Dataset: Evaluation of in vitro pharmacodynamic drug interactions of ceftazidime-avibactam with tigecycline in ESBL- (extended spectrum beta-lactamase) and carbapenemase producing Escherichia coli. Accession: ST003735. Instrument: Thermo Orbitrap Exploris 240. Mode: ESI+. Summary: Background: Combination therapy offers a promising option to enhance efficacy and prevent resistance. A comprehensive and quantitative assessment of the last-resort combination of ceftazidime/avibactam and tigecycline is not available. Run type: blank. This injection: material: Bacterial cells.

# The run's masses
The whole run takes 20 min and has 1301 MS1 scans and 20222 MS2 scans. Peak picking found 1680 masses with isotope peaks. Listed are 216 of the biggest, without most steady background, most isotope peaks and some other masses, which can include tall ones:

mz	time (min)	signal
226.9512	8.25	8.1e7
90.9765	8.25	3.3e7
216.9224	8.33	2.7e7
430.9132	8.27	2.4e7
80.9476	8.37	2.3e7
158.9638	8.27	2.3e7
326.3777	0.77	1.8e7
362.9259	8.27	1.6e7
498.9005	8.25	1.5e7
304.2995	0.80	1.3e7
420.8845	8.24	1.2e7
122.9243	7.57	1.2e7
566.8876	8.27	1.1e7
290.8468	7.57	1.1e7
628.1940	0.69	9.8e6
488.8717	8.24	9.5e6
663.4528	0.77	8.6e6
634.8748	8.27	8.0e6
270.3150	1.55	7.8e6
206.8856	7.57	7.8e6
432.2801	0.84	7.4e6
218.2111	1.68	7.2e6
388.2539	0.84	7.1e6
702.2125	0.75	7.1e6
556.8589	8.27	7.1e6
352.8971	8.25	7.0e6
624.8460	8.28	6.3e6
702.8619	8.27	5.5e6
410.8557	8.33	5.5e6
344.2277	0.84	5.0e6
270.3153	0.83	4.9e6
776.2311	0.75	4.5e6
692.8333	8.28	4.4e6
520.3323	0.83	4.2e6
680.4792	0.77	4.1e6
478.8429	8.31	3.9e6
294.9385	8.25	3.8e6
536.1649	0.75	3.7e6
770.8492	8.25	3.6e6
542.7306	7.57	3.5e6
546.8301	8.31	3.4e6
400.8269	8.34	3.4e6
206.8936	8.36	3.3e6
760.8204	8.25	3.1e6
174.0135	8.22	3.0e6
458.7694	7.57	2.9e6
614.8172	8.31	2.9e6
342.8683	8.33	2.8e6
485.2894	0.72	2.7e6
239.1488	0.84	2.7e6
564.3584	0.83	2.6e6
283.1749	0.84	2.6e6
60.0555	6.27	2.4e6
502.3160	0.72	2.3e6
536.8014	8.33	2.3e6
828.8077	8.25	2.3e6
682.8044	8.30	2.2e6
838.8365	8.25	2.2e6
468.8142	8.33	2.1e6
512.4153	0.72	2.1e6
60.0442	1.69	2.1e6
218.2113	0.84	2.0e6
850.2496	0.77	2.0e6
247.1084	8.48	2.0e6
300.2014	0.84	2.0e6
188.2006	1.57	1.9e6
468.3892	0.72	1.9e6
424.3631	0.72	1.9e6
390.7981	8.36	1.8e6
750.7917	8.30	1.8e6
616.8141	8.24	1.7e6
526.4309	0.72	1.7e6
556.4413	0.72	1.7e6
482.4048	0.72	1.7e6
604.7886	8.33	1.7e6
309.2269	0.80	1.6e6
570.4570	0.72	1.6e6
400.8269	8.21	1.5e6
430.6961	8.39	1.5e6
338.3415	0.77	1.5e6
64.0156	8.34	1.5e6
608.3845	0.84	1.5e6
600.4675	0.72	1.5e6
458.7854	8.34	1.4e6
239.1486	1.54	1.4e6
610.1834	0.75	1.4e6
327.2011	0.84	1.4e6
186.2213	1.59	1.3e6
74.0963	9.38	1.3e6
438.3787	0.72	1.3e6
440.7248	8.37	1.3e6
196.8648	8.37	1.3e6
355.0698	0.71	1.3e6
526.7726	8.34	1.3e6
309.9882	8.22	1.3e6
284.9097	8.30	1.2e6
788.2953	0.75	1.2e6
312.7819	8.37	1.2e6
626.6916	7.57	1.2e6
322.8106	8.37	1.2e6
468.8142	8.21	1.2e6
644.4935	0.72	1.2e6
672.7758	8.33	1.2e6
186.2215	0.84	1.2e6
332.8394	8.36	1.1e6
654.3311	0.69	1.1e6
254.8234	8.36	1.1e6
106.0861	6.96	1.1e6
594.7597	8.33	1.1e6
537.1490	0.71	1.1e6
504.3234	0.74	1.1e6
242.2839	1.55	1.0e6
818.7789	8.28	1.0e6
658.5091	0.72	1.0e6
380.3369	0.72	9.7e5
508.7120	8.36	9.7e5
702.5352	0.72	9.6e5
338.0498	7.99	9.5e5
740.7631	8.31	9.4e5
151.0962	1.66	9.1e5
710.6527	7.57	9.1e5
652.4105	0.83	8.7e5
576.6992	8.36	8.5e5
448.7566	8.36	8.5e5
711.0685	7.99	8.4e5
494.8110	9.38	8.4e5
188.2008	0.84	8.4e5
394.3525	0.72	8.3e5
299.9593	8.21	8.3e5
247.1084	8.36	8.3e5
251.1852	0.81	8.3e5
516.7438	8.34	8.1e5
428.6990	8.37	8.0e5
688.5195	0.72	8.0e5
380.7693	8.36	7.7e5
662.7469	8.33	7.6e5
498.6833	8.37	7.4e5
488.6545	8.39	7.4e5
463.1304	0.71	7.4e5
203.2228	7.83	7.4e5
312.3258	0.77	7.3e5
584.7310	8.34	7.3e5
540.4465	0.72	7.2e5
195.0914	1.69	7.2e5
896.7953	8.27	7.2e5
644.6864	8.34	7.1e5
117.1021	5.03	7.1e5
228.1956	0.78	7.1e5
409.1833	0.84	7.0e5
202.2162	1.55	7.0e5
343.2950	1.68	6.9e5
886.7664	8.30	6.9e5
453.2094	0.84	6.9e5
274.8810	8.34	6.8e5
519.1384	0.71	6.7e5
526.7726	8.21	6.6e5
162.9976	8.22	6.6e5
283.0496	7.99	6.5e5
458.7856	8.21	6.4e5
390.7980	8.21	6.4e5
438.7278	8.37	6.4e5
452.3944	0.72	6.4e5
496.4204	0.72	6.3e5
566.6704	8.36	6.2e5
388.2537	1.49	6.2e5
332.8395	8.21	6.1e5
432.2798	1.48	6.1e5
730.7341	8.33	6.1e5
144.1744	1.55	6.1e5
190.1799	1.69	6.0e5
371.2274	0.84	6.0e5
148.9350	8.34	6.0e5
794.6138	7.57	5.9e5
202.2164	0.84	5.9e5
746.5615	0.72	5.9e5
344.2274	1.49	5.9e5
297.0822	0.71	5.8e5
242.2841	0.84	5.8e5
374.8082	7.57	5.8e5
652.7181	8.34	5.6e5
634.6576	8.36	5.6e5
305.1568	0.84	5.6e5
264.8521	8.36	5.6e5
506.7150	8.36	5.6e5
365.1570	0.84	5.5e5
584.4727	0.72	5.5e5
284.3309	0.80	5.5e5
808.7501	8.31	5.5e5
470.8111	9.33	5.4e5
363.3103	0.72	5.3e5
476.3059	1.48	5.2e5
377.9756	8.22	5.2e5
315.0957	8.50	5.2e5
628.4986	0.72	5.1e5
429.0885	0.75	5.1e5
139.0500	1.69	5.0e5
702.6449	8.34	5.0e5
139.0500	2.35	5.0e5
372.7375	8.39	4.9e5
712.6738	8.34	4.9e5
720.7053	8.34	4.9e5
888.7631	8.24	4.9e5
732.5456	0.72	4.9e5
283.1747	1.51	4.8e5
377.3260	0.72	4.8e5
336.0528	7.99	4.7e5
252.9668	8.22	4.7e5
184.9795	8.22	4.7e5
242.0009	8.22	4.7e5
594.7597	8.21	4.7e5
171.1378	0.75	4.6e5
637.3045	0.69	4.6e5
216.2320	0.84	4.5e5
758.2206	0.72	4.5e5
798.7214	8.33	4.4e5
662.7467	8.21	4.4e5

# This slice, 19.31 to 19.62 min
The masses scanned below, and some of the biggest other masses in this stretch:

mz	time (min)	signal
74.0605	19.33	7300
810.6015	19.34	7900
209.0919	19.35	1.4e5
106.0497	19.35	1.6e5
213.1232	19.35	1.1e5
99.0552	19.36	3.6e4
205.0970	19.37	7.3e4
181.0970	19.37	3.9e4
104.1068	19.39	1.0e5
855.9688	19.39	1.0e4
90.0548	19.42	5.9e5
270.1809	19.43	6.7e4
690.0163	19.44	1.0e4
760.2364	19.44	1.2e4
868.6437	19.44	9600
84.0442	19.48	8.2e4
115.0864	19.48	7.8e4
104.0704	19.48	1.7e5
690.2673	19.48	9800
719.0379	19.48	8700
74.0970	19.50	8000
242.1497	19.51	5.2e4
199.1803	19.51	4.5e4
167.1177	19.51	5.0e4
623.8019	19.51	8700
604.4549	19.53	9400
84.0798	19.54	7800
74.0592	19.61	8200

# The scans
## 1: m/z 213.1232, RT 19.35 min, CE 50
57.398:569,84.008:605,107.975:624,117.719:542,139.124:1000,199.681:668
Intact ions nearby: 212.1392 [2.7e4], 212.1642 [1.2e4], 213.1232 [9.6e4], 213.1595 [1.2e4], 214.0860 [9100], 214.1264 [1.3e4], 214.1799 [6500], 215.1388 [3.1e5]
Best ion formula, uncertain: C10H17N2O3+. This scan alone may not settle the call. Much of the strong signal is not assigned to this ion.

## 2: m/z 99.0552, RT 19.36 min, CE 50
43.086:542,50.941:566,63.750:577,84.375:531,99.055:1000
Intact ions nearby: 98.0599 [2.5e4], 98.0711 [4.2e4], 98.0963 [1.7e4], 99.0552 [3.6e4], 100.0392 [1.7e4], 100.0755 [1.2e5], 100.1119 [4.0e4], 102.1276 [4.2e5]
Best ion formula, uncertain: C4H7N2O+. Possibly formed in the source. Much of the strong signal is not assigned to this ion.

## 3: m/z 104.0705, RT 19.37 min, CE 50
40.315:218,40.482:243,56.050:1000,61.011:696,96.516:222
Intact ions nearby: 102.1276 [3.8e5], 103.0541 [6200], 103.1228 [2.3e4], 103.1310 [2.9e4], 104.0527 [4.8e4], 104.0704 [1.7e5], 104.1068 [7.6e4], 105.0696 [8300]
Ion C4H10NO2+, likely [M+H]+ of C4H9NO2; structure open.

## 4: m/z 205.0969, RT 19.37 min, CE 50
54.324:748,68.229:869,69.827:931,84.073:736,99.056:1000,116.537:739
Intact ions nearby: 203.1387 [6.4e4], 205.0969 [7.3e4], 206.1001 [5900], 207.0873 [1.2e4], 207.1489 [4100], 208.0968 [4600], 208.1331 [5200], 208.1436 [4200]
The ion is C11H13N2O2+. This scan alone may not settle the call. Much of the strong signal is not assigned to this ion.

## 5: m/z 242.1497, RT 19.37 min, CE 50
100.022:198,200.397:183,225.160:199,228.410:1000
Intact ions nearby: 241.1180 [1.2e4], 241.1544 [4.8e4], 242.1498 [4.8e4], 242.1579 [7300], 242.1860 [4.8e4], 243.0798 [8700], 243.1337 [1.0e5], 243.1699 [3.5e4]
Best ion formula, uncertain: C11H20N3O3+. Another ion of the same compound would help confirm this. Much of the strong signal is not assigned to this ion. The spectrum may be mixed.

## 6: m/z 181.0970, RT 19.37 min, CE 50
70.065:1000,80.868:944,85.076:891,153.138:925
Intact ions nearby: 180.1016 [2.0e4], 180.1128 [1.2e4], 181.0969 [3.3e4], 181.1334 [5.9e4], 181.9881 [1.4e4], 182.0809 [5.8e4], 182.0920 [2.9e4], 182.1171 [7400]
Best ion formula, uncertain: C9H13N2O2+. The spectrum may be mixed.
Peak formulas, by exact mass:
m/z 70.065 C4H8N+
m/z 85.076 C4H9N2+

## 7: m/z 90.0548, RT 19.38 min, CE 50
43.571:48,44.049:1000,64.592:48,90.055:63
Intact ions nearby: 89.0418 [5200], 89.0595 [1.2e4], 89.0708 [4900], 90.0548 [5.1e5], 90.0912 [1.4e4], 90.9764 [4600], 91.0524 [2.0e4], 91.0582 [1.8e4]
The ion is C3H8NO2+. This scan alone may not settle the call.
Peak formulas, by exact mass:
m/z 44.049 C2H6N+
m/z 90.055 C3H8NO2+ (precursor)
Chance of each structure for C3H7NO2 [M+H]+:
Alanine, CC(N)C(=O)O 31%
Sarcosine, CNCC(=O)O 3%
not listed 66%

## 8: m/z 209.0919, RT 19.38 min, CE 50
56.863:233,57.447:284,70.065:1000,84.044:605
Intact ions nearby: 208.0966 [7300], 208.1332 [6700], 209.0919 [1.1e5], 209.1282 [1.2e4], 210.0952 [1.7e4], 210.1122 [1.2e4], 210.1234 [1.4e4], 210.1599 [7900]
The ion is C10H13N2O3+. This scan alone may not settle the call.
Peak formulas, by exact mass:
m/z 70.065 C4H8N+
m/z 84.044 C4H6NO+

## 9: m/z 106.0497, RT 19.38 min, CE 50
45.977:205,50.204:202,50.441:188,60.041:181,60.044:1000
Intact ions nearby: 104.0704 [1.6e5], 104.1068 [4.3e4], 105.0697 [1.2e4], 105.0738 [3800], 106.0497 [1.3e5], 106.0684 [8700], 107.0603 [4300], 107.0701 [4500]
Ion C3H8NO3+, likely [M+H]+ of C3H7NO3; structure open.
Peak formulas, by exact mass:
m/z 60.044 C2H6NO+
Chance of each structure for C3H7NO3 [M+H]+:
SERINE, NC(CO)C(=O)O 26%
Isoserine, NCC(O)C(=O)O 5%
not listed 69%

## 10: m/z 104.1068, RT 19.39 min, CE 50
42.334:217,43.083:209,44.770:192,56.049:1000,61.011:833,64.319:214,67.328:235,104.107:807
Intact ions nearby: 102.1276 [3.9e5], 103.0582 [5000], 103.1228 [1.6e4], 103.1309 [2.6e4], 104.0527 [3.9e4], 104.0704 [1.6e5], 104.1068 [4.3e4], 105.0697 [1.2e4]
Best ion formula, uncertain: C5H14NO+. Much of the strong signal is not assigned to this ion. The spectrum may be mixed.

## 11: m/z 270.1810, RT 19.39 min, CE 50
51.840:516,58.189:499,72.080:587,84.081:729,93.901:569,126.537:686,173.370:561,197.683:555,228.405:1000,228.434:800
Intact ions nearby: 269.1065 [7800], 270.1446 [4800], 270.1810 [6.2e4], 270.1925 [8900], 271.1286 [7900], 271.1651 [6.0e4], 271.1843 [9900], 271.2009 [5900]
The ion is C13H24N3O3+. This scan alone may not settle the call. Much of the strong signal is not assigned to this ion.

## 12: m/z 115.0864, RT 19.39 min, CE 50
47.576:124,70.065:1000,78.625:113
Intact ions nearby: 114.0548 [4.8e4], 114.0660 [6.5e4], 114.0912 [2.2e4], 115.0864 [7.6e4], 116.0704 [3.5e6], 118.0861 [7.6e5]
The ion is C5H11N2O+. Class: Carboxylic acids and derivatives. This scan alone may not settle the call.
Peak formulas, by exact mass:
m/z 70.065 C4H8N+

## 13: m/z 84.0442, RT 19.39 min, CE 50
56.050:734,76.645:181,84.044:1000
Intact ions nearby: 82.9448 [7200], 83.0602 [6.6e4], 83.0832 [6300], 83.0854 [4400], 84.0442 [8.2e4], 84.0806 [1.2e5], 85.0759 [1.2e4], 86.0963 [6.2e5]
The ion is C4H6NO+. This scan alone may not settle the call. The spectrum may be mixed.
Peak formulas, by exact mass:
m/z 56.050 C3H6N+
m/z 84.044 C4H6NO+ (precursor)

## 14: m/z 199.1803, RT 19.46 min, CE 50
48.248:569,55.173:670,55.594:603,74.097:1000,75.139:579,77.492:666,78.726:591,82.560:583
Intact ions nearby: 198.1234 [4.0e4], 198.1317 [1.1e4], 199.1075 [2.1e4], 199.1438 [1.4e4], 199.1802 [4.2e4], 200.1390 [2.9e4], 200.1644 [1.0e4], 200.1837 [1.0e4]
The ion is C11H23N2O+. This scan alone may not settle the call. Much of the strong signal is not assigned to this ion.

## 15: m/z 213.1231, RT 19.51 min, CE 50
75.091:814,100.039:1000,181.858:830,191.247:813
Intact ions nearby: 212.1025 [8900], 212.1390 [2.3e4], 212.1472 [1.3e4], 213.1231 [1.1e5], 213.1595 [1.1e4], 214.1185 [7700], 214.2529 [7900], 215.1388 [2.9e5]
The ion is C10H17N2O3+. This scan alone may not settle the call.
Peak formulas, by exact mass:
m/z 75.091 C3H11N2+
m/z 100.039 C4H6NO2+

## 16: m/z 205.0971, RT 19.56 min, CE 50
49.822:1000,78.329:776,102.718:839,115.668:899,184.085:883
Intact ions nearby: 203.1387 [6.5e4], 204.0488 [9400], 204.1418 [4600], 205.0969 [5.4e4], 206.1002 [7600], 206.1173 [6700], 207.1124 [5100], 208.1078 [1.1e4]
The ion is C11H13N2O2+. This scan alone may not settle the call. Much of the strong signal is not assigned to this ion.

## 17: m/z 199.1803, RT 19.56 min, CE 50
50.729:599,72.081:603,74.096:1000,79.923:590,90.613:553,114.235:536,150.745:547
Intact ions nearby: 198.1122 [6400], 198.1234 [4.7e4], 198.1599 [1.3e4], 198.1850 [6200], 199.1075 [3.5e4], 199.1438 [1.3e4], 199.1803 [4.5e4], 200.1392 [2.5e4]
The ion is C11H23N2O+. Much of the strong signal is not assigned to this ion. The spectrum may be mixed.

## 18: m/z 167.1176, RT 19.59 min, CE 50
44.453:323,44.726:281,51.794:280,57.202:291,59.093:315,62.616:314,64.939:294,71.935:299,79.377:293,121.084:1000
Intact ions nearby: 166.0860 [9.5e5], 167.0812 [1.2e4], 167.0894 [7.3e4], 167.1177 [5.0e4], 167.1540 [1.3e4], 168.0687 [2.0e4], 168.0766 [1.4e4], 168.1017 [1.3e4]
The ion is C9H15N2O+. Possibly formed in the source. Much of the strong signal is not assigned to this ion. The spectrum may be mixed.

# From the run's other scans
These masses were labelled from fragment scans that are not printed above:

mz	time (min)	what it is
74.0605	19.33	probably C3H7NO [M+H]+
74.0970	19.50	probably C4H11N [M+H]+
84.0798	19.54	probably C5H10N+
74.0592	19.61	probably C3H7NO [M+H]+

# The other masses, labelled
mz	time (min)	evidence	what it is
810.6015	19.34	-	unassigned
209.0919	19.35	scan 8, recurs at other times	probably C10H13N2O3+ (perhaps background, or a peak's tail)
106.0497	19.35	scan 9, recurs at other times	probably C3H7NO3 [M+H]+ (perhaps background, or a peak's tail)
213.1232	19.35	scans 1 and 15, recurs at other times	tentatively C10H17N2O3+ (the spectrum may be mixed) (perhaps background, or a peak's tail)
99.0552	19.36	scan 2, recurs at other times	tentatively C4H7N2O+ (the spectrum may be mixed) (perhaps background, or a peak's tail)
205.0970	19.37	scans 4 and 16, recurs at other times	probably C11H13N2O2+ (the spectrum may be mixed) (perhaps background, or a peak's tail)
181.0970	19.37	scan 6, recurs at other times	tentatively C9H13N2O2+ (the spectrum may be mixed) (perhaps background, or a peak's tail)
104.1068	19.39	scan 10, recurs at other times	tentatively C5H14NO+ (the spectrum may be mixed) (perhaps background, or a peak's tail)
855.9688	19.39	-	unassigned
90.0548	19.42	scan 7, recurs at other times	probably C3H8NO2+ (perhaps background, or a peak's tail)
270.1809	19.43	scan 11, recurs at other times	probably C13H24N3O3+ (the spectrum may be mixed) (perhaps background, or a peak's tail)
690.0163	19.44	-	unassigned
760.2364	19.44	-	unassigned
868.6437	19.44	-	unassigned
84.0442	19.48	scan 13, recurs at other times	probably C4H6NO+ (the spectrum may be mixed) (perhaps background, or a peak's tail)
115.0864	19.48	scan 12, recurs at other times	probably C5H11N2O+ (perhaps background, or a peak's tail)
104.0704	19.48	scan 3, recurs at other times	probably C4H9NO2 [M+H]+ (perhaps background, or a peak's tail)
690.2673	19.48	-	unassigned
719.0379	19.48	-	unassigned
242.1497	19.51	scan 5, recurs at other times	tentatively C11H20N3O3+ (the spectrum may be mixed) (perhaps background, or a peak's tail)
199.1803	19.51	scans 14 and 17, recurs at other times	probably C11H23N2O+ (the spectrum may be mixed) (perhaps background, or a peak's tail)
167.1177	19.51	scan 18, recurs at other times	probably C9H15N2O+ (the spectrum may be mixed) (perhaps background, or a peak's tail)
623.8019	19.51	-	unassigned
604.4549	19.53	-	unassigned